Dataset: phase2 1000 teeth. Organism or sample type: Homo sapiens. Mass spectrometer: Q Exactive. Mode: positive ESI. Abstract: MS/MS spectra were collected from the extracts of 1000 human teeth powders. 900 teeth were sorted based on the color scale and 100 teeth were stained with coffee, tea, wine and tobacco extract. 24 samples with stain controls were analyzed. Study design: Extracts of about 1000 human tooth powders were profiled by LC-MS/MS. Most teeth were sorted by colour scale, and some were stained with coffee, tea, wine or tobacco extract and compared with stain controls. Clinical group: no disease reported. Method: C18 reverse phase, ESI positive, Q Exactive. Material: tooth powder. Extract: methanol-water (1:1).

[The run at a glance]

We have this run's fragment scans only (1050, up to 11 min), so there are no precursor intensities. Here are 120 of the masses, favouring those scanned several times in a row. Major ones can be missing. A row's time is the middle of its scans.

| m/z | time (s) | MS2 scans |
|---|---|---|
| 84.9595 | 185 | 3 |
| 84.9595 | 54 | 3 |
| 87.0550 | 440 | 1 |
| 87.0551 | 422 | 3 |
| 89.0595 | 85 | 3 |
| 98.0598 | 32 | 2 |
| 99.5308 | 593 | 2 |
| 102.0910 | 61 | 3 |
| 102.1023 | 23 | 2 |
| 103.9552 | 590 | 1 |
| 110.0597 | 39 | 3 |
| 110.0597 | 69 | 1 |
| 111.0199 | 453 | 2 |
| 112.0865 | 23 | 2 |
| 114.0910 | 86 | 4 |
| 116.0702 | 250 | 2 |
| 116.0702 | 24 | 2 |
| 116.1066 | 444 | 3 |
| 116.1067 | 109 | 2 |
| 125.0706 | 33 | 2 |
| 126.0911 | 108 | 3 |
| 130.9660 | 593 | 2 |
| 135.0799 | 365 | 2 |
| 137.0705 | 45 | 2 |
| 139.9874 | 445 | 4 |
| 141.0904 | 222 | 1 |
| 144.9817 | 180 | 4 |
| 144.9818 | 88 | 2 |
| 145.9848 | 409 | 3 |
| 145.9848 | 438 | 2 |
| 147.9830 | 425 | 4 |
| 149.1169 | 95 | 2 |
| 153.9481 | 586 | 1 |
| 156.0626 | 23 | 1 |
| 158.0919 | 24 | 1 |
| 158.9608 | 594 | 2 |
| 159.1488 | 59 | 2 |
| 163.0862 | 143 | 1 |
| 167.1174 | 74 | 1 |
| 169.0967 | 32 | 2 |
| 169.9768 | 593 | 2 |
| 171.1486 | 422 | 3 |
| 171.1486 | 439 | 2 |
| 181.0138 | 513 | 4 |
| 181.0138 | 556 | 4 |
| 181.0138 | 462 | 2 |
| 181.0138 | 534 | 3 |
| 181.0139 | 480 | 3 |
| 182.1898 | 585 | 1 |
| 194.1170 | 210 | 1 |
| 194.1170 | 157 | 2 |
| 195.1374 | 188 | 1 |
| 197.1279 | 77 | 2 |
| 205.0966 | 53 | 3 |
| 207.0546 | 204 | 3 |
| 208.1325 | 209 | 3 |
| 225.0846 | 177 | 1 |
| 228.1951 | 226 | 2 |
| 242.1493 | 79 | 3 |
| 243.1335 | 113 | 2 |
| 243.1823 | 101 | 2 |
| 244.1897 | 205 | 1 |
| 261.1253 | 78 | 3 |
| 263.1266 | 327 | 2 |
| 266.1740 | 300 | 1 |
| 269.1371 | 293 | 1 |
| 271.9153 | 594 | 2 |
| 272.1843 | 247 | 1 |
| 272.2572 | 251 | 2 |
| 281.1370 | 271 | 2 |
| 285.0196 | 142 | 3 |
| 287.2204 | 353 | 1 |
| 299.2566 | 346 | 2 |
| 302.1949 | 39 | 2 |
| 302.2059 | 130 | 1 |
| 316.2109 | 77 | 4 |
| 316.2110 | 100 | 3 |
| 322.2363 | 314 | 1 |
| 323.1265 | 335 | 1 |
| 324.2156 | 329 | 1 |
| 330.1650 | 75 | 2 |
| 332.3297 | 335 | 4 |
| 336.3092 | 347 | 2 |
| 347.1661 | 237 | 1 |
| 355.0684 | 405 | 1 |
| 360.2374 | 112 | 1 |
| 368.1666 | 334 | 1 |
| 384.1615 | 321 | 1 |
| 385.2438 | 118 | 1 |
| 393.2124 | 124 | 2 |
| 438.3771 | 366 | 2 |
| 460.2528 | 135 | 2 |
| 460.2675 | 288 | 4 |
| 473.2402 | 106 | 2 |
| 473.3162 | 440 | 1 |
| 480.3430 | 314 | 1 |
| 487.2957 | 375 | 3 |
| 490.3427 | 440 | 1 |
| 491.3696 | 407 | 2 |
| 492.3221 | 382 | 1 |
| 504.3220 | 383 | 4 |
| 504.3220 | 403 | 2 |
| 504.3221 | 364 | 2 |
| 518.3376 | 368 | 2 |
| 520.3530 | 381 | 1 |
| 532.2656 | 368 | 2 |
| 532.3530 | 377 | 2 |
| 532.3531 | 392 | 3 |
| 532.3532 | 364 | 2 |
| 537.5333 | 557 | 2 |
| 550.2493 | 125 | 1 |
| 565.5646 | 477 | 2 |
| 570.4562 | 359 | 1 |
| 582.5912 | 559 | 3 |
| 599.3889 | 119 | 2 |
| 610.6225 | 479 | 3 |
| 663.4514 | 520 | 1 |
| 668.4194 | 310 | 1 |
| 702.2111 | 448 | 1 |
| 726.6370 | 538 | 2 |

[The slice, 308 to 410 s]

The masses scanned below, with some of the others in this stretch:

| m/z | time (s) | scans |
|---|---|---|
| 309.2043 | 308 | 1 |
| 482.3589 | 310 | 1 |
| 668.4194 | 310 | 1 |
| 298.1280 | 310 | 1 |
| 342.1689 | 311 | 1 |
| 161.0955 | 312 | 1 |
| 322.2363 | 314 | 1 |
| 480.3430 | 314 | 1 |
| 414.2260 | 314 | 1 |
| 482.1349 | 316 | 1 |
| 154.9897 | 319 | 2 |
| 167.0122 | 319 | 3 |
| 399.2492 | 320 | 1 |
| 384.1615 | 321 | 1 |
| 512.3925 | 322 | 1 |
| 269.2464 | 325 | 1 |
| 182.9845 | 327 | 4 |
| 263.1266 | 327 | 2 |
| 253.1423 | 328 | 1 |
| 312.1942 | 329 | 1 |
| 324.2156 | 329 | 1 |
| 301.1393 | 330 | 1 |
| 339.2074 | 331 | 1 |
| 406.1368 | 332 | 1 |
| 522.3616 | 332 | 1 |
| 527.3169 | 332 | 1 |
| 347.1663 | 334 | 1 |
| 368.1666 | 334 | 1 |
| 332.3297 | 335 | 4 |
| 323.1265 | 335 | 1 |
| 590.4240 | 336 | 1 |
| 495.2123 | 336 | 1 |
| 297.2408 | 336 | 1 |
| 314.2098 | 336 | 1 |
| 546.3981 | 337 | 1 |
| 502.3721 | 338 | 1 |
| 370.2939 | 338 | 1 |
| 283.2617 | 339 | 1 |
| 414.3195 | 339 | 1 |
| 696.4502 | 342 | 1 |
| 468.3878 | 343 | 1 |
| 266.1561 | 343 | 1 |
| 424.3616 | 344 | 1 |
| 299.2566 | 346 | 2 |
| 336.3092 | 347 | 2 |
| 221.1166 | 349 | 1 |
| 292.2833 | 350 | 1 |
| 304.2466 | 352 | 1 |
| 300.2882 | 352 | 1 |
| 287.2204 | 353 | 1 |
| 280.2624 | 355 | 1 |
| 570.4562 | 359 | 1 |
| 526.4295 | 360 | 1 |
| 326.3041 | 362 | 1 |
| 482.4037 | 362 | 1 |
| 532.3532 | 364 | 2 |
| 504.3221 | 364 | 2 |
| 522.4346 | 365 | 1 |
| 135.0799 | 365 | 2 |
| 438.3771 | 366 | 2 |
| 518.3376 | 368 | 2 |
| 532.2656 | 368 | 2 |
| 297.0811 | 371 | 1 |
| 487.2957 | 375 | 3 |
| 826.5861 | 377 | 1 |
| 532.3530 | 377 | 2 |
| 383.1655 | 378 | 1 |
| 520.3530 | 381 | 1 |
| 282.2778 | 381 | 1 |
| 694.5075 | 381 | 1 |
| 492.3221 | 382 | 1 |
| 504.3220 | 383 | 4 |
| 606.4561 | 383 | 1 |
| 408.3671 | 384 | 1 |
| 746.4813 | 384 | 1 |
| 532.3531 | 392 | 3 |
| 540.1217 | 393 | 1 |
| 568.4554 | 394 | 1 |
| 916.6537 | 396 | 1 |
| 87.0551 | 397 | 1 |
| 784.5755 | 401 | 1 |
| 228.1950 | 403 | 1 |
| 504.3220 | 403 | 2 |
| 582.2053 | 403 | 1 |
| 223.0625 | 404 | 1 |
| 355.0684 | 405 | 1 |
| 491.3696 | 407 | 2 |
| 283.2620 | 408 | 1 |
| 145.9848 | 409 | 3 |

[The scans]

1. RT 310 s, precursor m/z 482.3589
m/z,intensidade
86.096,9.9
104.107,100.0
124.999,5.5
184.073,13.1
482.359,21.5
Probably LPC O-16:0, C24H52NO6P, as [M+H]+. (p = 0.84).
Fragment ions: 482.359 = C24H53NO6P+ (precursor); 184.073 = C5H15NO4P+; 124.999 = C2H6O4P+; 104.107 = C5H14NO+; 86.096 = C5H12N+

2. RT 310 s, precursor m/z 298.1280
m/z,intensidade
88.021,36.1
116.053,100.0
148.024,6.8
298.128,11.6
Tentative composition C15H24NOS2+. (p = 0.51).
Fragment ions: 298.128 = C15H24NOS2+ (precursor); 148.024 = C5H10NS2+; 116.053 = C5H10NS+; 88.021 = C3H6NS+

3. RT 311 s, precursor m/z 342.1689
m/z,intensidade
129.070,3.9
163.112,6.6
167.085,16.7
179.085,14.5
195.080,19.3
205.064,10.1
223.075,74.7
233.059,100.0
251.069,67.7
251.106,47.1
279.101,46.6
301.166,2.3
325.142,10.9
C20H24NO4+; most likely C20H20O4 as [M+NH4]+. No structure assigned. (p = 0.99).
Chance of each structure for C20H20O4 [M+NH4]+: diethyl (E)-2,3-diphenylbut-2-enedioate, CCOC(=O)C(=C(C(=O)OCC)c1ccccc1)c1ccccc1 0.50; diethyl 9,10-dihydrophenanthrene-4,5-dicarboxylate, CCOC(=O)c1cccc2c1-c1c(cccc1C(=O)OCC)CC2 0.03; something else 0.47
Fragment ions: 325.142 = C20H21O4+; 279.101 = C18H15O3+; 251.106 = C17H15O2+; 223.075 = C15H11O2+; 195.080 = C14H11O+; 179.085 = C14H11+; 167.085 = C13H11+; 163.112 = C11H15O+

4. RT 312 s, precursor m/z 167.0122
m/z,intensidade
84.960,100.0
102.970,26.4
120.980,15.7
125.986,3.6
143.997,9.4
Reads as inorganic or metal-containing ion. (p = 0.80)

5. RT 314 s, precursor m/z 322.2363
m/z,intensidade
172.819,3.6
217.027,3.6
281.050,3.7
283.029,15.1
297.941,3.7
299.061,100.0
Reads as siloxane background ion. (p = 0.95)

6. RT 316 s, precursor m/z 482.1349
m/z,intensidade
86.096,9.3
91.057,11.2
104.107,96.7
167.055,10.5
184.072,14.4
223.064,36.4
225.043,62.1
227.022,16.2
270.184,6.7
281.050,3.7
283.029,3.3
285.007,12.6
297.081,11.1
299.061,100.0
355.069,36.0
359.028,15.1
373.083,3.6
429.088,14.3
Reads as siloxane background ion. (p = 0.95)

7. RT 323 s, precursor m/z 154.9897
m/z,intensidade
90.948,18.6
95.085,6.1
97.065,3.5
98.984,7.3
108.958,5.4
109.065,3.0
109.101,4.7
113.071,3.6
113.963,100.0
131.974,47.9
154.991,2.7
Probably not a sample metabolite as such: iron adduct ion, FeC4H7N2O+. (p = 0.92)

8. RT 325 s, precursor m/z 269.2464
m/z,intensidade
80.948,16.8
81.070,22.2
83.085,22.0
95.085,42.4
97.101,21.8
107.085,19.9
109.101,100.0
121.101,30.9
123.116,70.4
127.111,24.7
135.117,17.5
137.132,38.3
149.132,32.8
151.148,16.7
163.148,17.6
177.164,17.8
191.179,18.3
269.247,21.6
C17H33O2+; most likely C17H32O2 as [M+H]+. No structure assigned. (p = 0.83).
Fragment ions: 269.247 = C17H33O2+ (precursor); 191.179 = C14H23+; 151.148 = C11H19+; 137.132 = C10H17+; 135.117 = C10H15+; 127.111 = C8H15O+; 123.116 = C9H15+; 121.101 = C9H13+; 109.101 = C8H13+; 107.085 = C8H11+; 97.101 = C7H13+; 95.085 = C7H11+; 83.085 = C6H11+; 81.070 = C6H9+

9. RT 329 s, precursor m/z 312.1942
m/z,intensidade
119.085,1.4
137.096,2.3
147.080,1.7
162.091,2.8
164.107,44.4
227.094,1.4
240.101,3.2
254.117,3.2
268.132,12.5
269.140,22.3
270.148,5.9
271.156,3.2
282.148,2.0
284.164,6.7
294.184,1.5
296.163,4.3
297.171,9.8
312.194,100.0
[M+H]+ of C20H25NO2; a weak lead is CC1=CC(=O)C(C(C)C)=CC1=Nc1cc(C(C)C)c(O)cc1C or something close to it. (p = 0.51).
Chance of each structure for C20H25NO2 [M+H]+: CC1=CC(=O)C(C(C)C)=CC1=Nc1cc(C(C)C)c(O)cc1C 0.41; something else 0.59
Fragment ions: 312.194 = C20H26NO2+ (precursor); 297.171 = C19H23NO2+•; 296.163 = C19H22NO2+; 284.164 = C18H22NO2+; 282.148 = C18H20NO2+; 270.148 = C17H20NO2+; 269.140 = C17H19NO2+•; 268.132 = C17H18NO2+; 254.117 = C16H16NO2+; 240.101 = C15H14NO2+; 164.107 = C10H14NO+; 162.091 = C10H12NO+; 137.096 = C9H13O+

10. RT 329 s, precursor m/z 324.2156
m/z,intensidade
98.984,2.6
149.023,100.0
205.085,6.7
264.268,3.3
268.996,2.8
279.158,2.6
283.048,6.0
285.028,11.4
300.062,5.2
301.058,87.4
The ion is C18H30NO4+. (p = 0.98). Class: Benzene and substituted derivatives. This scan alone may not settle the call.
Chance of each structure for C18H26O4 [M+NH4]+: Dipentyl phthalate, CCCCCOC(=O)c1ccccc1C(=O)OCCCCC 0.10; something else 0.90
Fragment ions: 149.023 = C8H5O3+

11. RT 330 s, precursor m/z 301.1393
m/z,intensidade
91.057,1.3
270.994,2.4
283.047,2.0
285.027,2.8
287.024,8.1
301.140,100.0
Tentative composition C16H22NaO4+. This scan alone may not settle the call.

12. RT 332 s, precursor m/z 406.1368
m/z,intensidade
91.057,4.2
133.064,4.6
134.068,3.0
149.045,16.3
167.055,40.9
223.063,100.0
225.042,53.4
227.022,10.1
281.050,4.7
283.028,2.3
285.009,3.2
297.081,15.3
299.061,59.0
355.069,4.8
Reads as siloxane background ion. (p = 0.95)

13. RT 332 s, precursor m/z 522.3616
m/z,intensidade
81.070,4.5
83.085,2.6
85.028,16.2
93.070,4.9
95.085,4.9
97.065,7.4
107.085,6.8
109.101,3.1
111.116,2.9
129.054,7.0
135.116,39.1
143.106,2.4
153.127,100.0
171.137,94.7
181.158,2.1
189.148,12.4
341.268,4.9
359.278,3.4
[M+NH4]+ of C26H48O9; probably Rha-C10-C10, CCCCCCCC(CC(=O)O)OC(=O)CC(CCCCCCC)OC1OC(C)C(O)C(O)C1O or a near isomer. (p = 0.76). Class: Fatty Acyls.
Fragment ions: 341.268 = C20H37O4+; 189.148 = C10H21O3+; 171.137 = C10H19O2+; 153.127 = C10H17O+; 135.116 = C10H15+; 129.054 = C6H9O3+; 107.085 = C8H11+; 97.065 = C6H9O+; 95.085 = C7H11+; 93.070 = C7H9+; 85.028 = C4H5O2+; 81.070 = C6H9+

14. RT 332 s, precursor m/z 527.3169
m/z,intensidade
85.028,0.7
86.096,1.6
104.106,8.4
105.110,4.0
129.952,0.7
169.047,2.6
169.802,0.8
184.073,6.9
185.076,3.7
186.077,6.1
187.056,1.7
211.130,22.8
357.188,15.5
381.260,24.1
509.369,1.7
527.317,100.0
Appears at about the same time as scan 13, and together they fit one molecule, C26H48O9, as [M+NH4]+ there and [M+Na]+ here. [M+Na]+ of C26H48O9; a weak lead is Rha-C10-C10, CCCCCCCC(CC(=O)O)OC(=O)CC(CCCCCCC)OC1OC(C)C(O)C(O)C1O or something close to it. (p = 0.56). Class: Fatty Acyls.
Fragment ions: 527.317 = C26H48NaO9+ (precursor); 381.260 = C20H38NaO5+; 357.188 = C16H30NaO7+; 211.130 = C10H20NaO3+; 187.056 = C6H12NaO5+; 169.047 = C6H10NaO4+

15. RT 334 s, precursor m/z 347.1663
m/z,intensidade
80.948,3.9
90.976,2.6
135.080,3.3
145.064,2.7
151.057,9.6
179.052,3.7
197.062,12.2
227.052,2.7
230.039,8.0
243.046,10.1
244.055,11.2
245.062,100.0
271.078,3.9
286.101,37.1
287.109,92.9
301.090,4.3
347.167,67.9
Ranked ion formulas (unconfirmed): C20H27O3S+ 0.34.

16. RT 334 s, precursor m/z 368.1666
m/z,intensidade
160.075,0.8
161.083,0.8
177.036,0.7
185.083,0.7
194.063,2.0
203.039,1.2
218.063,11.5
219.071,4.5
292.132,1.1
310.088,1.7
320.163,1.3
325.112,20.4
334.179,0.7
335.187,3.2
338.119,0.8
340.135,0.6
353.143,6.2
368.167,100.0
C22H26NO2S+; most likely C22H25NO2S as [M+H]+. No structure assigned. (p = 0.81).
Fragment ions: 368.167 = C22H26NO2S+ (precursor); 353.143 = C21H23NO2S+•; 338.119 = C20H20NO2S+; 335.187 = C22H25NO2+•; 325.112 = C19H19NO2S+•; 320.163 = C21H22NO2+; 310.088 = C18H16NO2S+; 292.132 = C19H18NO2+; 219.071 = C12H13NOS+•; 218.063 = C12H12NOS+; 194.063 = C10H12NOS+; 160.075 = C10H10NO+

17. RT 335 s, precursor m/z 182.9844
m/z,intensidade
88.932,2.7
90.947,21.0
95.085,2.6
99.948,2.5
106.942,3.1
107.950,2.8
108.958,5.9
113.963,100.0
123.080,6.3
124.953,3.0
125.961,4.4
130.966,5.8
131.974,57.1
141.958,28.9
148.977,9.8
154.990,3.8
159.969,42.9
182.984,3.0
Reads as inorganic or metal-containing ion. (p = 0.80)

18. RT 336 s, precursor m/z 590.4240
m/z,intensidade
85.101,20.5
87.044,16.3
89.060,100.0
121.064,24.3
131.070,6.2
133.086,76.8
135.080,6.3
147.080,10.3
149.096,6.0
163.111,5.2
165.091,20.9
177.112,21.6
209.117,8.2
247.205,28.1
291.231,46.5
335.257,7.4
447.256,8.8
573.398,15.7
[M+NH4]+ of C31H56O9; a weak lead is CCCCCCCCCc1ccc(OCCOCCOCCOCCOCCOCCOCCOCCO)cc1 or something close to it. (p = 0.52). Class: Phenol ethers.
Chance of each structure for C31H56O9 [M+NH4]+: CCCCCCCCCc1ccc(OCCOCCOCCOCCOCCOCCOCCOCCO)cc1 0.30; CCCCCCC(C)(C)c1ccc(OCCOCCOCCOCCOCCOCCOCCOCCO)cc1 0.20; something else 0.50
Fragment ions: 573.398 = C31H57O9+; 447.256 = C22H39O9+; 291.231 = C19H31O2+; 247.205 = C17H27O+; 209.117 = C12H17O3+; 165.091 = C10H13O2+; 163.111 = C11H15O+; 149.096 = C10H13O+; 147.080 = C10H11O+; 135.080 = C9H11O+; 131.070 = C6H11O3+; 121.064 = C8H9O+; 87.044 = C4H7O2+; 85.101 = C6H13+

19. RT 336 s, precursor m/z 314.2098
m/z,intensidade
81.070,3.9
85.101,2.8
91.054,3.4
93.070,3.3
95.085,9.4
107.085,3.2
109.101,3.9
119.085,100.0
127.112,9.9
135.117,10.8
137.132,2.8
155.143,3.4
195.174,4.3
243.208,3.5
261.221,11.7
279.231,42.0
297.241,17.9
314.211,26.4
The ion is C20H28NO2+. This scan alone may not settle the call. (p = 0.96).
Fragment ions: 314.211 = C20H28NO2+ (precursor); 195.174 = C13H23O+; 135.117 = C10H15+; 127.112 = C8H15O+; 119.085 = C9H11+; 95.085 = C7H11+

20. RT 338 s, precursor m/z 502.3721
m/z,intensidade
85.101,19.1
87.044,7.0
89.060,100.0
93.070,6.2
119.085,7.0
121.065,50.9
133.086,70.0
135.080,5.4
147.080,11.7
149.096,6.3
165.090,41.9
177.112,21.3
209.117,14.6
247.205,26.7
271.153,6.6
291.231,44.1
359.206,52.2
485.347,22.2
C27H52NO7+; most likely C27H48O7 as [M+NH4]+. No structure assigned. (p = 1.00). Class: Benzene and substituted derivatives.
Chance of each structure for C27H48O7 [M+NH4]+: CCCCCCC(C)(C)c1ccc(OCCOCCOCCOCCOCCOCCO)cc1 0.21; CCCCCCCCCc1ccc(OCCOCCOCCOCCOCCOCCO)cc1 0.14; something else 0.65
Fragment ions: 485.347 = C27H49O7+; 359.206 = C18H31O7+; 271.153 = C14H23O5+; 247.205 = C17H27O+; 209.117 = C12H17O3+; 165.090 = C10H13O2+; 149.096 = C10H13O+; 147.080 = C10H11O+; 135.080 = C9H11O+; 121.065 = C8H9O+; 119.085 = C9H11+; 93.070 = C7H9+; 87.044 = C4H7O2+; 85.101 = C6H13+

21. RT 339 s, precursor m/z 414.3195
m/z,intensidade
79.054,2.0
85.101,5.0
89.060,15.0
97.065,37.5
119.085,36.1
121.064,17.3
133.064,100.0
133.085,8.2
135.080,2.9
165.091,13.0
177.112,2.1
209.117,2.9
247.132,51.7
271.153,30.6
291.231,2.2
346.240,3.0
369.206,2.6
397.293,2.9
C23H44NO5+; most likely C23H40O5 as [M+NH4]+. No structure assigned. (p = 0.99). Class: Phenol ethers.
Chance of each structure for C23H40O5 [M+NH4]+: nonoxynol 4, CCCCCCCCCc1ccc(OCCOCCOCCOCCO)cc1 0.28; CCCCCCC(C)(C)c1ccc(OCCOCCOCCOCCO)cc1 0.24; something else 0.48
Fragment ions: 271.153 = C14H23O5+; 165.091 = C10H13O2+; 133.064 = C9H9O+; 121.064 = C8H9O+; 119.085 = C9H11+; 97.065 = C6H9O+; 85.101 = C6H13+

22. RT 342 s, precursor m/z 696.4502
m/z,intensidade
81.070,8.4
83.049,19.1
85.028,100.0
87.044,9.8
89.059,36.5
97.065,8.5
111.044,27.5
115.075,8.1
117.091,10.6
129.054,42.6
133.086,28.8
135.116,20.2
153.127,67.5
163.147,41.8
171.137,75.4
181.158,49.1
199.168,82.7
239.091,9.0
[M+NH4]+ of C34H62O13; a weak lead is CCCCCCCCCC(CC(=O)OC(CCCCCCC)CC(=O)O)OC1OC(C)C(O)C(O)C1OC1OC(C)C(O)C(O)C1O or something close to it. (p = 0.52). Class: Fatty Acyls.
Chance of each structure for C34H62O13 [M+NH4]+: CCCCCCCCCC(CC(=O)OC(CCCCCCC)CC(=O)O)OC1OC(C)C(O)C(O)C1OC1OC(C)C(O)C(O)C1O 0.07; CCCCCCCCCC(CC(=O)O)OC(=O)CC(CCCCCCC)OC1OC(C)C(O)C(O)C1OC1OC(C)C(O)C(O)C1O 0.05; something else 0.88
Fragment ions: 239.091 = C12H15O5+; 199.168 = C12H23O2+; 181.158 = C12H21O+; 171.137 = C10H19O2+; 163.147 = C12H19+; 153.127 = C10H17O+; 135.116 = C10H15+; 133.086 = C6H13O3+; 129.054 = C6H9O3+; 117.091 = C6H13O2+; 115.075 = C6H11O2+; 111.044 = C6H7O2+; 97.065 = C6H9O+; 89.059 = C4H9O2+; 87.044 = C4H7O2+; 85.028 = C4H5O2+; 83.049 = C5H7O+; 81.070 = C6H9+

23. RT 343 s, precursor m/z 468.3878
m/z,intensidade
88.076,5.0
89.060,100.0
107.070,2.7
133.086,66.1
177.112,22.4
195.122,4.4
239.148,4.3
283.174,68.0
C24H54NO7+; most likely C24H50O7 as [M+NH4]+. No structure assigned. (p = 0.84). Class: Organooxygen compounds.
Chance of each structure for C24H50O7 [M+NH4]+: Hexaethylene glycol monododecyl ether, CCCCCCCCCCCCOCCOCCOCCOCCOCCOCCO 0.38; CCCCCCCCCCC(C)OCCOCCOCCOCCOCCOCCO (in silico) 0.05; something else 0.57
Fragment ions: 283.174 = C12H27O7+; 239.148 = C10H23O6+; 195.122 = C8H19O5+

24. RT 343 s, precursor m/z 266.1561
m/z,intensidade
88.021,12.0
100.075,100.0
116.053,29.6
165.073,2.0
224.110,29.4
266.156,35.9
C15H24NOS+; most likely C15H23NOS as [M+H]+. No structure assigned. (p = 0.74).
Fragment ions: 266.156 = C15H24NOS+ (precursor); 224.110 = C12H18NOS+; 116.053 = C5H10NS+; 100.075 = C5H10NO+; 88.021 = C3H6NS+

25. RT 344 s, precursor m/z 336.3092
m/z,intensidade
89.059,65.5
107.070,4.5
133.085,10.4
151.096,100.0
[M+NH4]+ of C18H38O4; probably Triethylene Glycol Monododecyl Ether, CCCCCCCCCCCCOCCOCCOCCO or a near isomer. (p = 0.78). Class: Organooxygen compounds.
Fragment ions: 151.096 = C6H15O4+; 107.070 = C4H11O3+

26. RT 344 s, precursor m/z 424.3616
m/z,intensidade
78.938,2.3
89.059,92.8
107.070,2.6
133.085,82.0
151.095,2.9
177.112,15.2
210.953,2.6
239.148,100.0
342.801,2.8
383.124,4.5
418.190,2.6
[M+NH4]+ of C22H46O6; probably Laureth-5, CCCCCCCCCCCCOCCOCCOCCOCCOCCO or a near isomer. (p = 0.77). Class: Organooxygen compounds.
Chance of each structure for C22H46O6 [M+NH4]+: Laureth-5, CCCCCCCCCCCCOCCOCCOCCOCCOCCO 0.48; CCCCCCCCCCC(C)OCCOCCOCCOCCOCCO 0.17; CCCCCCCCCC(CC)OCCOCCOCCOCCOCCO 0.09; CCCCCCCC(CCCC)OCCOCCOCCOCCOCCO 0.04; something else 0.22
Fragment ions: 239.148 = C10H23O6+

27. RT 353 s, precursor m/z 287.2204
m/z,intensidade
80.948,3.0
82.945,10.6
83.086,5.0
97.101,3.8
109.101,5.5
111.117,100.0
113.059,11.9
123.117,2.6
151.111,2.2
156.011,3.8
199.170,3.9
[M+H]+ of C16H30O4; a weak lead is 2,2,4-Trimethyl-1,3-pentadienol diisobutyrate, CC(C)C(=O)OCC(C)(C)C(OC(=O)C(C)C)C(C)C or something close to it. (p = 0.65).
Chance of each structure for C16H30O4 [M+H]+: 2,2,4-Trimethyl-1,3-pentadienol diisobutyrate, CC(C)C(=O)OCC(C)(C)C(OC(=O)C(C)C)C(C)C 0.48; 2,4,4-trimethylpentane-1,3-diyl bis(2-methylpropanoate), CC(C)C(=O)OCC(C)C(OC(=O)C(C)C)C(C)(C)C 0.07; something else 0.45
Fragment ions: 113.059 = C6H9O2+; 111.117 = C8H15+; 109.101 = C8H13+; 83.086 = C6H11+

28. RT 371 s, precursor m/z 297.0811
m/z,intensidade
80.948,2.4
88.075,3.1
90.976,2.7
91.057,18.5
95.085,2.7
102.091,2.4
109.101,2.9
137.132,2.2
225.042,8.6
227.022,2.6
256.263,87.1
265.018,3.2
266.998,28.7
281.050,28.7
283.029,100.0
Probably not a sample metabolite as such: iron adduct ion, FeC10H25O4S+. (p = 0.68)

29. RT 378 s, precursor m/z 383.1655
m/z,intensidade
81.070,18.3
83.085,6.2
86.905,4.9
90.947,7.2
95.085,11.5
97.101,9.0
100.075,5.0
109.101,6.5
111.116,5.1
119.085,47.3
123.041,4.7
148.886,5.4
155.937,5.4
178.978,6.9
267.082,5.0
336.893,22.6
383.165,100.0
Tentative composition C17H28NaO8+. The call may need more than this one scan. (p = 0.54).
Fragment ions: 383.165 = C17H28NaO8+ (precursor); 267.082 = C11H16NaO6+; 123.041 = C5H8NaO2+; 119.085 = C9H11+; 111.116 = C8H15+; 109.101 = C8H13+; 97.101 = C7H13+; 95.085 = C7H11+; 83.085 = C6H11+; 81.070 = C6H9+

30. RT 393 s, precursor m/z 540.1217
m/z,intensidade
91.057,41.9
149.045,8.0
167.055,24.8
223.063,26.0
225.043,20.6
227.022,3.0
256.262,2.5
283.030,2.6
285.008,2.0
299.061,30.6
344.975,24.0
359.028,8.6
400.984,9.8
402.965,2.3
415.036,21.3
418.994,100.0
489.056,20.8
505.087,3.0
Reads as siloxane background ion. (p = 0.95)

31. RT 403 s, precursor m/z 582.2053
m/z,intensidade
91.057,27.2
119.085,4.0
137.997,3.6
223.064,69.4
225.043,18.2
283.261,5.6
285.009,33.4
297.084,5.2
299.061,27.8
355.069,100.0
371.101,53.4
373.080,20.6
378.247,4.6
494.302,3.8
Reads as siloxane background ion. (p = 0.95)

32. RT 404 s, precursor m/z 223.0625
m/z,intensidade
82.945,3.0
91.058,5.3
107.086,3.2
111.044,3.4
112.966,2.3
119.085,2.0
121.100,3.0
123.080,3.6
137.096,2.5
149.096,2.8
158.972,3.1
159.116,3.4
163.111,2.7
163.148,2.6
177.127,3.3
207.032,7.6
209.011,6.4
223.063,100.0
Fragments with one fitting formula: 119.085 C9H11+, 107.086 C8H11+.

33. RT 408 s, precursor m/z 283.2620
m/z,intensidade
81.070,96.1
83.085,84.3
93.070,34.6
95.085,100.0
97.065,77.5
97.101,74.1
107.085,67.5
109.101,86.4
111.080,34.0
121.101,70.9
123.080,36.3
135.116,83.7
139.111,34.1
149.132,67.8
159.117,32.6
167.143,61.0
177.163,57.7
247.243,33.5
C18H35O2+; most likely C18H34O2 as [M+H]+. No structure assigned. (p = 0.83). Class: Fatty Acyls.
Fragment ions: 247.243 = C18H31+; 167.143 = C11H19O+; 149.132 = C11H17+; 139.111 = C9H15O+; 135.116 = C10H15+; 123.080 = C8H11O+; 121.101 = C9H13+; 111.080 = C7H11O+; 109.101 = C8H13+; 107.085 = C8H11+; 97.101 = C7H13+; 97.065 = C6H9O+; 95.085 = C7H11+; 93.070 = C7H9+; 83.085 = C6H11+; 81.070 = C6H9+

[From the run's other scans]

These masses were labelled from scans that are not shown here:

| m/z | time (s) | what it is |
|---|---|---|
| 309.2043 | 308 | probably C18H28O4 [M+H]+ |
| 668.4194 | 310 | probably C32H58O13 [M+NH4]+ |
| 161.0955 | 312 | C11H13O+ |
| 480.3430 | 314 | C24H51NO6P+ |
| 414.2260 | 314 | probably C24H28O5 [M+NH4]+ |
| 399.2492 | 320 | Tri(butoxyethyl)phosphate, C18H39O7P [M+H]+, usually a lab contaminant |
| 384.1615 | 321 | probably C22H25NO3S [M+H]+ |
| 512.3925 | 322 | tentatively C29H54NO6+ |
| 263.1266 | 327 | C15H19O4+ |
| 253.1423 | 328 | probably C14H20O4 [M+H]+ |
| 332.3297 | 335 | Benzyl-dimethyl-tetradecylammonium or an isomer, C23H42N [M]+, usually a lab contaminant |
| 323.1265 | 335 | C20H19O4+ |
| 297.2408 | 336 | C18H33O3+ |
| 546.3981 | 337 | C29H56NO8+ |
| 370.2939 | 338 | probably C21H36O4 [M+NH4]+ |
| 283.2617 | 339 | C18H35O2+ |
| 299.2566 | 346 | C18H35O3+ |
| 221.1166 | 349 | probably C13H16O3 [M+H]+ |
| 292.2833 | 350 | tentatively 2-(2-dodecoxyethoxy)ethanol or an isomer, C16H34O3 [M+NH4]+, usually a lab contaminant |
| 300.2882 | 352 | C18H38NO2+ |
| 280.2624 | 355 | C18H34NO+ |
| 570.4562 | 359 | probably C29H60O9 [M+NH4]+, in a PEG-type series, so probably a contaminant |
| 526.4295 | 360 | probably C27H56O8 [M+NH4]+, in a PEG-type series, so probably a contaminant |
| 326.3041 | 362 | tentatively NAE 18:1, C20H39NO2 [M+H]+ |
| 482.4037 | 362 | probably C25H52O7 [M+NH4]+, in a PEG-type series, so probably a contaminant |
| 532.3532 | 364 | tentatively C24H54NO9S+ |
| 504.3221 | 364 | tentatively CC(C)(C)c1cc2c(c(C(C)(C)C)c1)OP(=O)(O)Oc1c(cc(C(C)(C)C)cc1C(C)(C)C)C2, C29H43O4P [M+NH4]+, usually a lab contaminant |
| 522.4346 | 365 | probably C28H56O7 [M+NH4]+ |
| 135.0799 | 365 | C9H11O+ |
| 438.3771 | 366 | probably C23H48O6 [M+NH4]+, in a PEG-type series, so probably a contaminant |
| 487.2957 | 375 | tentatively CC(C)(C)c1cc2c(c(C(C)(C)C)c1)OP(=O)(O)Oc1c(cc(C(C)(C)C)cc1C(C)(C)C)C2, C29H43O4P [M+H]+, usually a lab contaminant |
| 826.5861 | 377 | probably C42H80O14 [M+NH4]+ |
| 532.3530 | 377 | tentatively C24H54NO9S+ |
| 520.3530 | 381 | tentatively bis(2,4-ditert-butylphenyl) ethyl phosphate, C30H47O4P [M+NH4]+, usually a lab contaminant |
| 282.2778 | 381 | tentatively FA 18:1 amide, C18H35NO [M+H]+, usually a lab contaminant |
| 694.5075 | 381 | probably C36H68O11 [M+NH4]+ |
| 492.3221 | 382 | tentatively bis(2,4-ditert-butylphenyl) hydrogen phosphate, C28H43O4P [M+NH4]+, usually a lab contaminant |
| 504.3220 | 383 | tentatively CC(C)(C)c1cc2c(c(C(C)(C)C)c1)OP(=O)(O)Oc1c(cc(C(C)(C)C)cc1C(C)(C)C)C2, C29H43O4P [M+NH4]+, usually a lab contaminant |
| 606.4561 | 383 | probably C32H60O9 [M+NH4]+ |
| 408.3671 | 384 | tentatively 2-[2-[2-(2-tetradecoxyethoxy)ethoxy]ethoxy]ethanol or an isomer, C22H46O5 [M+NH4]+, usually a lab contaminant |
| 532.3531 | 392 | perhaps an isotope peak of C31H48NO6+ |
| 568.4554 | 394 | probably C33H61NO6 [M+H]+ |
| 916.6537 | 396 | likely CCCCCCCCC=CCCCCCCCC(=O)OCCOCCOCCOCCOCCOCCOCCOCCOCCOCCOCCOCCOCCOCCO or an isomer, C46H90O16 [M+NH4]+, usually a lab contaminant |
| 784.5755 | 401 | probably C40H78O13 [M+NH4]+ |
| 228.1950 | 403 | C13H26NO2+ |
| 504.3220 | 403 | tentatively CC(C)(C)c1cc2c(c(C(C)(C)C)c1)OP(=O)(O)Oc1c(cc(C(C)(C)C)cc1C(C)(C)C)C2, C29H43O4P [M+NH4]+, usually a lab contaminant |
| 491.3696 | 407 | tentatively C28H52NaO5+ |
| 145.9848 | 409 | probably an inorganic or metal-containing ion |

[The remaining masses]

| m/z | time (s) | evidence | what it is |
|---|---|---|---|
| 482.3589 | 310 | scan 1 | likely LPC O-16:0, C24H52NO6P [M+H]+ |
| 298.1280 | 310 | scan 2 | tentatively C15H24NOS2+ |
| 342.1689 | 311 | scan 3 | probably C20H20O4 [M+NH4]+ |
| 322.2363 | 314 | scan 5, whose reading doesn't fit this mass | no label |
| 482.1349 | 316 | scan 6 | probably a siloxane background ion |
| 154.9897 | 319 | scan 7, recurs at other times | probably an iron adduct ion (perhaps background, or a peak's tail) |
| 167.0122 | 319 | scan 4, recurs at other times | probably an inorganic or metal-containing ion (perhaps background, or a peak's tail) |
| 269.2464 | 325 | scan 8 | probably C17H32O2 [M+H]+ |
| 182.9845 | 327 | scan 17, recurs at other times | probably an inorganic or metal-containing ion (perhaps background, or a peak's tail) |
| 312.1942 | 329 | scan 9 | tentatively CC1=CC(=O)C(C(C)C)=CC1=Nc1cc(C(C)C)c(O)cc1C or an isomer, C20H25NO2 [M+H]+ |
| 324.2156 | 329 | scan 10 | probably C18H30NO4+ |
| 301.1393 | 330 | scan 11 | tentatively C16H22NaO4+ |
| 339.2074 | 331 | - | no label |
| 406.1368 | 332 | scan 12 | probably a siloxane background ion |
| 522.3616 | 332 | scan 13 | likely Rha-C10-C10 or an isomer, C26H48O9 [M+NH4]+ |
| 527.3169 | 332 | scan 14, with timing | probably [M+Na]+ of the molecule that gives 522.3616 (likely Rha-C10-C10 or an isomer) |
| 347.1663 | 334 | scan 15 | no label |
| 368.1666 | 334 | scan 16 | probably C22H25NO2S [M+H]+ |
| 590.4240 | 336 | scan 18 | tentatively CCCCCCCCCc1ccc(OCCOCCOCCOCCOCCOCCOCCOCCO)cc1 or an isomer, C31H56O9 [M+NH4]+, usually a lab contaminant |
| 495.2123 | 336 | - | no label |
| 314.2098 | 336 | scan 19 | probably C20H28NO2+ |
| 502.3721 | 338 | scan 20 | probably C27H48O7 [M+NH4]+ |
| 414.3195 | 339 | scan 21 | probably C23H40O5 [M+NH4]+ |
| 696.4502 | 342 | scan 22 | tentatively CCCCCCCCCC(CC(=O)OC(CCCCCCC)CC(=O)O)OC1OC(C)C(O)C(O)C1OC1OC(C)C(O)C(O)C1O or an isomer, C34H62O13 [M+NH4]+ |
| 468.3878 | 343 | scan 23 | probably C24H50O7 [M+NH4]+, in a PEG-type series, so probably a contaminant |
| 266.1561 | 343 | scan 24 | probably C15H23NOS [M+H]+ |
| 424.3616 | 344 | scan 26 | likely Laureth-5 or an isomer, C22H46O6 [M+NH4]+, usually a lab contaminant |
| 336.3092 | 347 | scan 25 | likely Triethylene Glycol Monododecyl Ether or an isomer, C18H38O4 [M+NH4]+, usually a lab contaminant |
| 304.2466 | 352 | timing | probably [M+NH4]+ of the molecule that gives 287.2204 (C16H30O4), usually a lab contaminant |
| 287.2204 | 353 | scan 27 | tentatively 2,2,4-Trimethyl-1,3-pentadienol diisobutyrate or an isomer, C16H30O4 [M+H]+, usually a lab contaminant |
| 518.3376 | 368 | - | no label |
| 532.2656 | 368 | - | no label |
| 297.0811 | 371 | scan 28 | probably an iron adduct ion |
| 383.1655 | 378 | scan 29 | tentatively C17H28NaO8+ |
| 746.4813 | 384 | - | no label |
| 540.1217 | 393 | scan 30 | probably a siloxane background ion |
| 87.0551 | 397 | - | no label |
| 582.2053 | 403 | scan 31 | probably a siloxane background ion |
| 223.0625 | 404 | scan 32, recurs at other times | no label (perhaps background, or a peak's tail) |
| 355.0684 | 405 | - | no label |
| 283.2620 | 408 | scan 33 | probably C18H34O2 [M+H]+ |

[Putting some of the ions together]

- At 332 s, 2 masses probably come from one molecule, likely Rha-C10-C10 or an isomer (C26H48O9): 522.3616 [M+NH4]+ and 527.3169 [M+Na]+.
- At 353 s, 2 masses probably come from one molecule, tentatively 2,2,4-Trimethyl-1,3-pentadienol diisobutyrate or an isomer (C16H30O4), usually a lab contaminant: 287.2204 [M+H]+ and 304.2466 [M+NH4]+.